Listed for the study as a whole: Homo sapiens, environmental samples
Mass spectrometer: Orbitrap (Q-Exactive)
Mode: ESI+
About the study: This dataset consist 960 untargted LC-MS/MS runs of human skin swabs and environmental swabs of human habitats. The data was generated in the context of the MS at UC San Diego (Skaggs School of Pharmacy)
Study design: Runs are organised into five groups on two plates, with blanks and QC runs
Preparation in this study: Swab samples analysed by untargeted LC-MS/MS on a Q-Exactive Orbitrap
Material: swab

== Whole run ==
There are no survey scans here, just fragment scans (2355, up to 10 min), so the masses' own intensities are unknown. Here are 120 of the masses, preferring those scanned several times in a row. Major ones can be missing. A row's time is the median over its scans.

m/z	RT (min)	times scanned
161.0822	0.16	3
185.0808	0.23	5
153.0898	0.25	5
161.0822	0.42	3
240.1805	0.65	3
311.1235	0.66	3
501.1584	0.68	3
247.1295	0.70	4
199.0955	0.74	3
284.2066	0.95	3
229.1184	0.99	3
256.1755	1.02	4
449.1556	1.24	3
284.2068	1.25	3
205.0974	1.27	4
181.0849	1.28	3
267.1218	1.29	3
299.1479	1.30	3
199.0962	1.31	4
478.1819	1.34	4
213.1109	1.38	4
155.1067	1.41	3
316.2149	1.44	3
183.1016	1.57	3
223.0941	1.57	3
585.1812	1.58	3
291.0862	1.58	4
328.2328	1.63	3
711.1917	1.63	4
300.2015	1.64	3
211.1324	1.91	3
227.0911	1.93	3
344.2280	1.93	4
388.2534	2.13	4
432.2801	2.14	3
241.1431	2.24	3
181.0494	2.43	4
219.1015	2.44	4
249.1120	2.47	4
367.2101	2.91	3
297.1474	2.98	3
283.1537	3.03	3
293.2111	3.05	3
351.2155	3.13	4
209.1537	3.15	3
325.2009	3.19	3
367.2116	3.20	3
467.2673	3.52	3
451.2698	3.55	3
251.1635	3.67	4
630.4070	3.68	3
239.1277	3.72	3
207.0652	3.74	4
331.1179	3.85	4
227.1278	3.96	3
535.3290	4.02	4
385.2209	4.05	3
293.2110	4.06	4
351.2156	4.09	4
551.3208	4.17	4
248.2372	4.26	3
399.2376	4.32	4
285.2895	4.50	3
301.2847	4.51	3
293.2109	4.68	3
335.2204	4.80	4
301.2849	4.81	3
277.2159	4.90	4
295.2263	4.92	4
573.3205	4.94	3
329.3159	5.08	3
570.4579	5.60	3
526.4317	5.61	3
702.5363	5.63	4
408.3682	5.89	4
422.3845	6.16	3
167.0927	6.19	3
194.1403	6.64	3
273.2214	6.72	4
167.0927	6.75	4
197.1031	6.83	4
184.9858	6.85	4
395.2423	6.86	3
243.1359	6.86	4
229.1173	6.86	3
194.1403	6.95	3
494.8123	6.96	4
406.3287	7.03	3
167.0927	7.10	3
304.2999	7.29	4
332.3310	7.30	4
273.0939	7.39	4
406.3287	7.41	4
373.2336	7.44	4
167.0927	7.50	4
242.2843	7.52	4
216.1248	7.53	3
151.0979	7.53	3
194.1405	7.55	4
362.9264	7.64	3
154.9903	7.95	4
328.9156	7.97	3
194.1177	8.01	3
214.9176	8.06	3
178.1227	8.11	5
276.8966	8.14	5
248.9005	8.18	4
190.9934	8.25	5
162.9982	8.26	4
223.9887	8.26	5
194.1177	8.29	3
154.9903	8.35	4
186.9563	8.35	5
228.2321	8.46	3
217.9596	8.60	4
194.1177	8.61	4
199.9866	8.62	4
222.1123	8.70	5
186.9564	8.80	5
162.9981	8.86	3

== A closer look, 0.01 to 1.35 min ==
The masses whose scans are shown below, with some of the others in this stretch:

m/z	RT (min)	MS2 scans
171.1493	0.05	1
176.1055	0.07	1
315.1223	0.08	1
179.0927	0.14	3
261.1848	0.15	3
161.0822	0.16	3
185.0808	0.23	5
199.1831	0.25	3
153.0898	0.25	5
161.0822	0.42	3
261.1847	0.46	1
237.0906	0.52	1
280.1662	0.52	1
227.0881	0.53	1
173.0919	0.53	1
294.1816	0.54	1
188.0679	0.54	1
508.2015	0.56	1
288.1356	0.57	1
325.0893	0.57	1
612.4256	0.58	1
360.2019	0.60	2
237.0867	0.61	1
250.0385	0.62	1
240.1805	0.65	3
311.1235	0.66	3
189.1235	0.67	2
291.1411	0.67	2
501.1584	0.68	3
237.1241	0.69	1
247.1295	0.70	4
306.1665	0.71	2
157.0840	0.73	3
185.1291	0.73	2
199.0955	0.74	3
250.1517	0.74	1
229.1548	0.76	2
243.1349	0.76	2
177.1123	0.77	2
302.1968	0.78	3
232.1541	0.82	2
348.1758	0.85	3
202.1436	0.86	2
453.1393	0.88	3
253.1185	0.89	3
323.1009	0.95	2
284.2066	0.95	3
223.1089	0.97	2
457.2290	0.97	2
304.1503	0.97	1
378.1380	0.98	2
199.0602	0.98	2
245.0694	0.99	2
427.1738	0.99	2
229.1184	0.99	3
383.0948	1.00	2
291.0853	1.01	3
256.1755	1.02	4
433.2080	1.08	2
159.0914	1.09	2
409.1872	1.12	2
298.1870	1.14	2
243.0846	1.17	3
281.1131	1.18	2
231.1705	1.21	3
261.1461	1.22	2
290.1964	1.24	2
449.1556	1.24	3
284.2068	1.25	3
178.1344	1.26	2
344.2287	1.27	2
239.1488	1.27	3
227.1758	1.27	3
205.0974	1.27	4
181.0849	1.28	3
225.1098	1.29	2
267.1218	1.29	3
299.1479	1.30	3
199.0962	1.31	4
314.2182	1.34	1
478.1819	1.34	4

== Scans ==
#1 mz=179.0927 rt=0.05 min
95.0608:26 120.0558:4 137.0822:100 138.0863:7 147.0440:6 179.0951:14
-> Neutral losses: C2H2O to 137.0822. Assigned product ions: 137.0822 C6H9N4+, 120.0558 C6H6N3+, 95.0608 C5H7N2+. Ion formula probably C8H11N4O+.

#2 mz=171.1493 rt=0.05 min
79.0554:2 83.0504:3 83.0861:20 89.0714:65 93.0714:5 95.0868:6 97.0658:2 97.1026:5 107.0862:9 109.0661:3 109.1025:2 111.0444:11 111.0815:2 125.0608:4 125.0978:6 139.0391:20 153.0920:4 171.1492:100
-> Fragments: 107.0862 C8H11+, 89.0714 C3H9N2O+, 83.0861 C6H11+. C9H19N2O+; most likely C9H18N2O as [M+H]+. No structure assigned.
Chance of each structure for C9H18N2O [M+H]+:
  3-Cyclohexyl-1,1-dimethylurea, CN(C)C(=O)NC1CCCCC1, p=0.25
  1-Cyclohexyl-3-ethylurea, CCNC(=O)NC1CCCCC1, p=0.05
  other, p=0.70

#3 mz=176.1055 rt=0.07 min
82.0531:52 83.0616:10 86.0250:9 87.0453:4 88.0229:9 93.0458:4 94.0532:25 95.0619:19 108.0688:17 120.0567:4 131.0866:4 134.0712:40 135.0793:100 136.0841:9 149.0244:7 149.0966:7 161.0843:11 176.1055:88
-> Small ions: 149.0966 C10H13O+, 134.0712 C7H8N3+.

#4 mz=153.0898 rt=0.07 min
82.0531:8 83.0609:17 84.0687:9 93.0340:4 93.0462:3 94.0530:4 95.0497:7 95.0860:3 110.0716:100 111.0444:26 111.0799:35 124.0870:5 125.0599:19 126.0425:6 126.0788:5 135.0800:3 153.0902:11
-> Neutral losses: C2H4 to 125.0599, C2H2O to 111.0799. Peaks explained: 125.0599 C7H9O2+, 111.0799 C7H11O+, 111.0444 C6H7O2+. C9H13O2+; most likely C9H12O2 as [M+H]+. No structure assigned.

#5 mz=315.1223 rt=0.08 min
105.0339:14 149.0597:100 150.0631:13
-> Fragments: 149.0597 C9H9O2+, 105.0339 C7H5O+. [M+H]+ of C18H18O5; probably Diethylene glycol dibenzoate, O=C(OCCOCCOC(=O)c1ccccc1)c1ccccc1 or a near isomer.
Chance of each structure for C18H18O5 [M+H]+:
  Diethylene glycol dibenzoate, O=C(OCCOCCOC(=O)c1ccccc1)c1ccccc1, p=0.42
  other, p=0.58

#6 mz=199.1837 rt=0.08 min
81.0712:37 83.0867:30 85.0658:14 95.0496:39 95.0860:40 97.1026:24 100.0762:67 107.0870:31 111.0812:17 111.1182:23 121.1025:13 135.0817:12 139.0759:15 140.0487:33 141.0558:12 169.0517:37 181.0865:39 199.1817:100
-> No confident match or formula.

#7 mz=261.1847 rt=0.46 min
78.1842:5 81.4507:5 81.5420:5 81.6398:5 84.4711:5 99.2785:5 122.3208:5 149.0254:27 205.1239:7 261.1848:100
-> Ion formula probably C17H25O2+. A better scan would help confirm this.

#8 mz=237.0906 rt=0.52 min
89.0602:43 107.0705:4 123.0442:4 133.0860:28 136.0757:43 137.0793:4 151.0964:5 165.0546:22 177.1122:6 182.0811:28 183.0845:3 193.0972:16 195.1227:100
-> Small ions: 133.0860 C6H13O3+, 89.0602 C4H9O2+. Commonly read as 133.0860 (polyethylene glycol unit), 89.0602 (polyethylene glycol unit), though other structures fit.

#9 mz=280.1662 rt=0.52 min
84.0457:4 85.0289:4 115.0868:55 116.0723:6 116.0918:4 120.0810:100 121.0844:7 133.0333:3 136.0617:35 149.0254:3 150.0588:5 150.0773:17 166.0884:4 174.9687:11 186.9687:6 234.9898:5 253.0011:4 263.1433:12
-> Ion formula probably C14H22N3O3+. A better scan would help confirm this.

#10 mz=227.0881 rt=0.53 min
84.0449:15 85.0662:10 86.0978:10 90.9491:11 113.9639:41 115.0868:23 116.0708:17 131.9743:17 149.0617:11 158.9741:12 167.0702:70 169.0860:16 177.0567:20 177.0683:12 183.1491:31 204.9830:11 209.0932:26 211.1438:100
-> Unassigned.

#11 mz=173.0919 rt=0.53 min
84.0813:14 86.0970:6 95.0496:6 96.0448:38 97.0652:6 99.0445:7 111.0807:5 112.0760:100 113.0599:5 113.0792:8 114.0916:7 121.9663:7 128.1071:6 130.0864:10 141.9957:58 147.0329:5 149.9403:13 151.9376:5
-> C7H13N2O3+; most likely C7H12N2O3 as [M+H]+. No structure assigned.

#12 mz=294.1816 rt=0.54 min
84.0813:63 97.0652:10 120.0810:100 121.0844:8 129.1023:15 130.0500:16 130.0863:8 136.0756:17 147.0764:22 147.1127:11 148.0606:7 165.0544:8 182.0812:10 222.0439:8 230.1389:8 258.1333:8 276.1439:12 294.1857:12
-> C15H24N3O3+; most likely C15H23N3O3 as [M+H]+. No structure assigned. A better scan would help confirm this.
Chance of each structure for C15H23N3O3 [M+H]+:
  Lysylphenylalanine, NCCCCC(N)C(=O)NC(Cc1ccccc1)C(=O)O, p=0.34
  phenylalanyllysine, NCCCCC(NC(=O)C(N)Cc1ccccc1)C(=O)O, p=0.08
  other, p=0.58

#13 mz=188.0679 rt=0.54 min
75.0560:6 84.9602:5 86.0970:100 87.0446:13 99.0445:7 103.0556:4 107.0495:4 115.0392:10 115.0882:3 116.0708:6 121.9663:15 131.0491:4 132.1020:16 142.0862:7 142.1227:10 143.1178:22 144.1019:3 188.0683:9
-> Ion formula C9H11NNaO2+; adduct and structure open. This ion alone may not settle the call. Some main peaks are unassigned, so the spectrum may be mixed.

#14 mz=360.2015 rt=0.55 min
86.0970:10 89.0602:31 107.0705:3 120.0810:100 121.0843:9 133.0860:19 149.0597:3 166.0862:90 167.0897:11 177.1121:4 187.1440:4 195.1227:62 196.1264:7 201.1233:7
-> Ion formula probably C17H30NO7+. A better scan would help confirm this.

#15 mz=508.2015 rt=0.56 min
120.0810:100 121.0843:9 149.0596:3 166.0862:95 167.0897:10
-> Ion formula probably C21H34NO13+. This ion alone may not settle the call.

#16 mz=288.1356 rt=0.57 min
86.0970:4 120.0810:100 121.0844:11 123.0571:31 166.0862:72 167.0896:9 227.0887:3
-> Small ions: 120.0810 C8H10N+. Commonly read as 120.0810 (phenylalanine immonium), though other structures fit. Candidate ion formulas, none certain: C13H23NO4P+ 0.13.

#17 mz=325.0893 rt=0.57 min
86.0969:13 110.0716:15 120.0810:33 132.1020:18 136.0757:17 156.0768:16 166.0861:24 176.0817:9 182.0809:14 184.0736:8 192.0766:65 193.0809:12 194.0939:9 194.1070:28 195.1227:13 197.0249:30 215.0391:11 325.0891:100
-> Small ions: 156.0768 C6H10N3O2+, 132.1020 C6H14NO2+, 120.0810 C8H10N+, 86.0969 C5H12N+. Commonly read as 120.0810 (phenylalanine immonium), though other structures fit.

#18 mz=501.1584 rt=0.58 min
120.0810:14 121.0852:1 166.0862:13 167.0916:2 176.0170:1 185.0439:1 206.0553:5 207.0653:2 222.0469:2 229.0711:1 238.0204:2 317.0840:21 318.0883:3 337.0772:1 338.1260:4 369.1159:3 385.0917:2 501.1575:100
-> Neutral losses: C5H8O4 to 369.1159. Small ions: 120.0810 C8H10N+. Commonly read as 120.0810 (phenylalanine immonium), though other structures fit.

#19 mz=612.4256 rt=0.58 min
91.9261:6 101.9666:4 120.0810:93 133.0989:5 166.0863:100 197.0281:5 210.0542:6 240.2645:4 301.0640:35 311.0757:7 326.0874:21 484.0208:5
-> Peaks explained: 210.0542 C13H8NO2+, 166.0863 C9H12NO2+, 120.0810 C8H10N+. Ion formula probably C37H58NO6+. Class: Steroids and steroid derivatives.

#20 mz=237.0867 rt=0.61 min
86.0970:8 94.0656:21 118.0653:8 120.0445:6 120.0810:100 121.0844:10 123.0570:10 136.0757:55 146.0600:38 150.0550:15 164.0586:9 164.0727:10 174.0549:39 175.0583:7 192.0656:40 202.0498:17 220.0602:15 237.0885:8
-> Neutral losses: NH3 to 220.0602, H2O + NH3 to 202.0498, CH3NO to 192.0656. Peaks explained: 192.0656 C10H10NO3+, 174.0549 C10H8NO2+, 136.0757 C8H10NO+, 120.0810 C8H10N+. [M+H]+ of C11H12N2O4, probably Formylkynurenine, NC(CC(=O)c1ccccc1NC=O)C(=O)O.
Chance of each structure for C11H12N2O4 [M+H]+:
  Formylkynurenine, NC(CC(=O)c1ccccc1NC=O)C(=O)O, p=0.78
  4-(2-aminophenyl)-2-formamido-4-oxobutanoic acid, Nc1ccccc1C(=O)CC(NC=O)C(=O)O, p=0.05
  other, p=0.17

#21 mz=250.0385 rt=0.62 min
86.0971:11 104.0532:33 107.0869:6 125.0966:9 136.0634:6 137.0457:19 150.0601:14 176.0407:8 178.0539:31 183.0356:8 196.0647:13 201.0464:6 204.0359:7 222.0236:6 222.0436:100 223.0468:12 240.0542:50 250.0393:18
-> Reads as calcium adduct ion (CaC10H12NO4+).

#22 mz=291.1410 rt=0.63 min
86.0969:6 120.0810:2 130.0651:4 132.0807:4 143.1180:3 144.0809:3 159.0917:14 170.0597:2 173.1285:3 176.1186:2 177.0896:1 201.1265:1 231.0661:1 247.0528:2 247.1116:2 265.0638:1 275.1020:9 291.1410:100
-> Small ions: 143.1180 C7H15N2O+, 132.0807 C9H10N+, 86.0969 C5H12N+. Commonly read as 86.0969 (leucine or isoleucine immonium), though other structures fit.

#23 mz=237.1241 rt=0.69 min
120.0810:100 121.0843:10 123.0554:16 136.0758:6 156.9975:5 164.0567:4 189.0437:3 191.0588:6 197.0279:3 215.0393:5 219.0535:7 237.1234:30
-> Assigned ions: 136.0758 C8H10NO+, 123.0554 C6H7N2O+, 120.0810 C8H10N+. C12H17N2O3+; most likely C12H16N2O3 as [M+H]+. No structure assigned.

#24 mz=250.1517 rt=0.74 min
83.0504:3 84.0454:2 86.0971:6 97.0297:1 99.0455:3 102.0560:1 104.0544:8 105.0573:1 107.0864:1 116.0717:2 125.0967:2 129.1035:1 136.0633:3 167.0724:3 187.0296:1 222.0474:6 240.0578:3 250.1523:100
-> Small ions: 125.0967 C8H13O+, 107.0864 C8H11+, 86.0971 C5H12N+. Commonly read as 86.0971 (leucine or isoleucine immonium), though other structures fit.

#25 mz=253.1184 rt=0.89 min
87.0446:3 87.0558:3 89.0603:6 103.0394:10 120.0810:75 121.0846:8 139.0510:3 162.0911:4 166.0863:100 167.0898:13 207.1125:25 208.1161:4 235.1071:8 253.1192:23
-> Formula C12H16N2O4, ion [M+H]+. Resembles Ser-phe (O=C(O)C(Cc1ccccc1)NC(=O)C(N)CO) but not peak for peak; possibly an isomer.

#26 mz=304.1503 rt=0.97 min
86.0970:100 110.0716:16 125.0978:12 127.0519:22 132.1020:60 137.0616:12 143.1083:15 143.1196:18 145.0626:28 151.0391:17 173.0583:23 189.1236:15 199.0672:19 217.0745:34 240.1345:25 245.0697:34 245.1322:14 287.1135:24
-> Neutral losses: CH2O2 + H2O to 240.1345. Peaks explained: 240.1345 C11H18N3O3+, 132.1020 C6H14NO2+, 86.0970 C5H12N+. Ion formula probably C12H22N3O6+.
Chance of each structure for C12H21N3O6 [M+H]+:
  Gly-Asp-Leu, CC(C)CC(NC(=O)C(CC(=O)O)NC(=O)CN)C(=O)O, p=0.20
  Asp-Gly-Ile, CCC(C)C(NC(=O)CNC(=O)C(N)CC(=O)O)C(=O)O, p=0.11
  Asp-Gly-Leu, CC(C)CC(NC(=O)CNC(=O)C(N)CC(=O)O)C(=O)O, p=0.11
  Leu-Gly-Asp, CC(C)CC(N)C(=O)NCC(=O)NC(CC(=O)O)C(=O)O, p=0.03
  other, p=0.55

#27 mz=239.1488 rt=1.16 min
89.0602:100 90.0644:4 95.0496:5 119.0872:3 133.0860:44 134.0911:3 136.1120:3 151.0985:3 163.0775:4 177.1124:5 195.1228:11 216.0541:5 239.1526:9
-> Assigned product ions: 195.1228 C8H19O5+, 177.1124 C8H17O4+, 133.0860 C6H13O3+, 89.0602 C4H9O2+. Ion formula C10H23O6+; adduct and structure open. Possibly formed in the source.

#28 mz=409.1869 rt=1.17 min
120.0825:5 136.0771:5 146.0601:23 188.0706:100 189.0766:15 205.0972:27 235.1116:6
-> Assigned ions: 235.1116 C17H15O+, 205.0972 C11H13N2O2+, 188.0706 C11H10NO2+, 146.0601 C9H8NO+. Ion formula C22H25N4O4+; adduct and structure open.

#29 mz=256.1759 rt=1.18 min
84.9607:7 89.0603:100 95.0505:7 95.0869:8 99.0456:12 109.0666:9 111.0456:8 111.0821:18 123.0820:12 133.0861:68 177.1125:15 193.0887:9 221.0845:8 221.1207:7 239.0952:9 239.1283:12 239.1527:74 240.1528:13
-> Ion formula C10H26NO6+; adduct and structure open. This ion alone may not settle the call.

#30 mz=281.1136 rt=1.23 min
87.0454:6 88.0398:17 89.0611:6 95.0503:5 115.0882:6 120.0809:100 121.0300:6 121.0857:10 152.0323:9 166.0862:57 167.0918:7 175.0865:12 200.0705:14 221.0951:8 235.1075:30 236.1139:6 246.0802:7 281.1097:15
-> Marker ions: 120.0809 phenylalanine immonium. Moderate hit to Asp-Phe, NC(CC(=O)O)C(=O)NC(Cc1ccccc1)C(=O)O; C13H16N2O5 as [M+H]+. The formula is firmer than the structure.

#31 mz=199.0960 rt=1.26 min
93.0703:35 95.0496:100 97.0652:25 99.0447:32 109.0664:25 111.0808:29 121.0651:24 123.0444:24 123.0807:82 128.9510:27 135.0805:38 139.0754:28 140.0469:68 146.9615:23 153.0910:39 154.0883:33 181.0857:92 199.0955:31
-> Fragment formulas: 181.0857 C10H13O3+, 123.0807 C8H11O+, 95.0496 C6H7O+. C10H15O4+; most likely C10H14O4 as [M+H]+. No structure assigned.

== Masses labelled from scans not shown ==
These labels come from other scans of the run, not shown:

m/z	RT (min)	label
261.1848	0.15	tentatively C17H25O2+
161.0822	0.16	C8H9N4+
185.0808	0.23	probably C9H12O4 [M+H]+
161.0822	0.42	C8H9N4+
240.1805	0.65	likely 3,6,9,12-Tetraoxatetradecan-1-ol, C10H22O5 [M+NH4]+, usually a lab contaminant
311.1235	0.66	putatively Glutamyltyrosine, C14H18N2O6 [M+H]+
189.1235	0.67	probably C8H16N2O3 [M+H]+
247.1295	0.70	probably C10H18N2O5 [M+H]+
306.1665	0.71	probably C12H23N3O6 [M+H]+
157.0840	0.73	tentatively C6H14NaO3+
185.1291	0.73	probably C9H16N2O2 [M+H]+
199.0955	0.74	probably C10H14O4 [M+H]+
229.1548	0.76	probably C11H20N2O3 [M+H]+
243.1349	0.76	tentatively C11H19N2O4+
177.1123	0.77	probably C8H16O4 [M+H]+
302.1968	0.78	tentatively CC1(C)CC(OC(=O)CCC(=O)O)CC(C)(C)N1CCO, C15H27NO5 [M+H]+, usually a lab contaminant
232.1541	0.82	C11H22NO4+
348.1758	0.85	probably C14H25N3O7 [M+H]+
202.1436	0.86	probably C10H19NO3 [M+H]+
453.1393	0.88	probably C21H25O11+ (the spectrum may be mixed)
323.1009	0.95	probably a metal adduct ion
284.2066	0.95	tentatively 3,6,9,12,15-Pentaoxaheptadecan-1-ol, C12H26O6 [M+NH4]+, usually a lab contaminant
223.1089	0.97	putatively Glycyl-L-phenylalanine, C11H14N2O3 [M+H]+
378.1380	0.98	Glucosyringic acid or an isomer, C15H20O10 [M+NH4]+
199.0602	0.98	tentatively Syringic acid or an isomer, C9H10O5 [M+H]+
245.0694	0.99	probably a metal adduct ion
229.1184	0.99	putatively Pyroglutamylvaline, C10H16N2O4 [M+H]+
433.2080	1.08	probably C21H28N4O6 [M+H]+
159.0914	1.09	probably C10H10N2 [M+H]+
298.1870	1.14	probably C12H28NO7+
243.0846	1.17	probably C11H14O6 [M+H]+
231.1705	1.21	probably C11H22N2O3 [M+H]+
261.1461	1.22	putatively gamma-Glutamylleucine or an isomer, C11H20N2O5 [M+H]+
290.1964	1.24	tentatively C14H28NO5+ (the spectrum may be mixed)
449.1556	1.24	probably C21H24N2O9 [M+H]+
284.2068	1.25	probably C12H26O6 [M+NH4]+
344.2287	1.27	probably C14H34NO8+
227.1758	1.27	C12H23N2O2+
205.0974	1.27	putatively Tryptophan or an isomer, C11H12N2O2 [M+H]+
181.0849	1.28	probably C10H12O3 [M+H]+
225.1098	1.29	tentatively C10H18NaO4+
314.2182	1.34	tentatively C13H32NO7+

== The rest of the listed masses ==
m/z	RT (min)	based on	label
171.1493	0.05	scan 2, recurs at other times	probably C9H18N2O [M+H]+ (perhaps background, or a peak's tail)
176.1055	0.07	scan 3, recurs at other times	unassigned (perhaps background, or a peak's tail)
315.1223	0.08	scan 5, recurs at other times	likely Diethylene glycol dibenzoate or an isomer, C18H18O5 [M+H]+, usually a lab contaminant (perhaps background, or a peak's tail)
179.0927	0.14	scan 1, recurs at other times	tentatively C8H11N4O+ (perhaps background, or a peak's tail)
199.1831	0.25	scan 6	unassigned
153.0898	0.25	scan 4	probably C9H12O2 [M+H]+
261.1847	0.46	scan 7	tentatively C17H25O2+
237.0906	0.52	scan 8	unassigned
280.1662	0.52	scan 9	tentatively C14H22N3O3+
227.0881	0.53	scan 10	unassigned
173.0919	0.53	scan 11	probably C7H12N2O3 [M+H]+
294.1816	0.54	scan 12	probably C15H23N3O3 [M+H]+
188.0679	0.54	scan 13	probably C9H11NNaO2+ (the spectrum may be mixed)
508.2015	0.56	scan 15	tentatively C21H34NO13+
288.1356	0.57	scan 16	unassigned
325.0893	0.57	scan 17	unassigned
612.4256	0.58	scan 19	tentatively C37H58NO6+
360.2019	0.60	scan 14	tentatively C17H30NO7+
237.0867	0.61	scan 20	likely Formylkynurenine, C11H12N2O4 [M+H]+
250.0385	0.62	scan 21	probably a calcium adduct ion
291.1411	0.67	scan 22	unassigned
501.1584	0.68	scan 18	unassigned
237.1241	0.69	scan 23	probably C12H16N2O3 [M+H]+
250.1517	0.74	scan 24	unassigned
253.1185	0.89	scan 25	tentatively Ser-phe or an isomer, C12H16N2O4 [M+H]+
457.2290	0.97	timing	probably [2M+H]+ of the molecule that gives 229.1184 (putatively Pyroglutamylvaline)
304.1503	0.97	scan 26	tentatively C12H22N3O6+
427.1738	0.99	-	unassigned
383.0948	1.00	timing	probably [M+Na]+ of the molecule that gives 378.1380 (Glucosyringic acid or an isomer)
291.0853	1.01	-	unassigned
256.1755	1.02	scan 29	probably C10H26NO6+
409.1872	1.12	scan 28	C22H25N4O4+
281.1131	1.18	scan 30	tentatively Asp-Phe or an isomer, C13H16N2O5 [M+H]+
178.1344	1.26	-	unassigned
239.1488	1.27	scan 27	C10H23O6+
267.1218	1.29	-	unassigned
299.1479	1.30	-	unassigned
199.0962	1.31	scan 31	probably C10H14O4 [M+H]+
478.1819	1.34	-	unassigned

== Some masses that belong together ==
- At 0.98 min, 2 masses probably come from one molecule, Glucosyringic acid or an isomer (C15H20O10): 378.1380 [M+NH4]+ and 383.0948 [M+Na]+.
- At 0.99 min, 2 masses probably come from one molecule, putatively Pyroglutamylvaline (C10H16N2O4): 229.1184 [M+H]+ and 457.2290 [2M+H]+.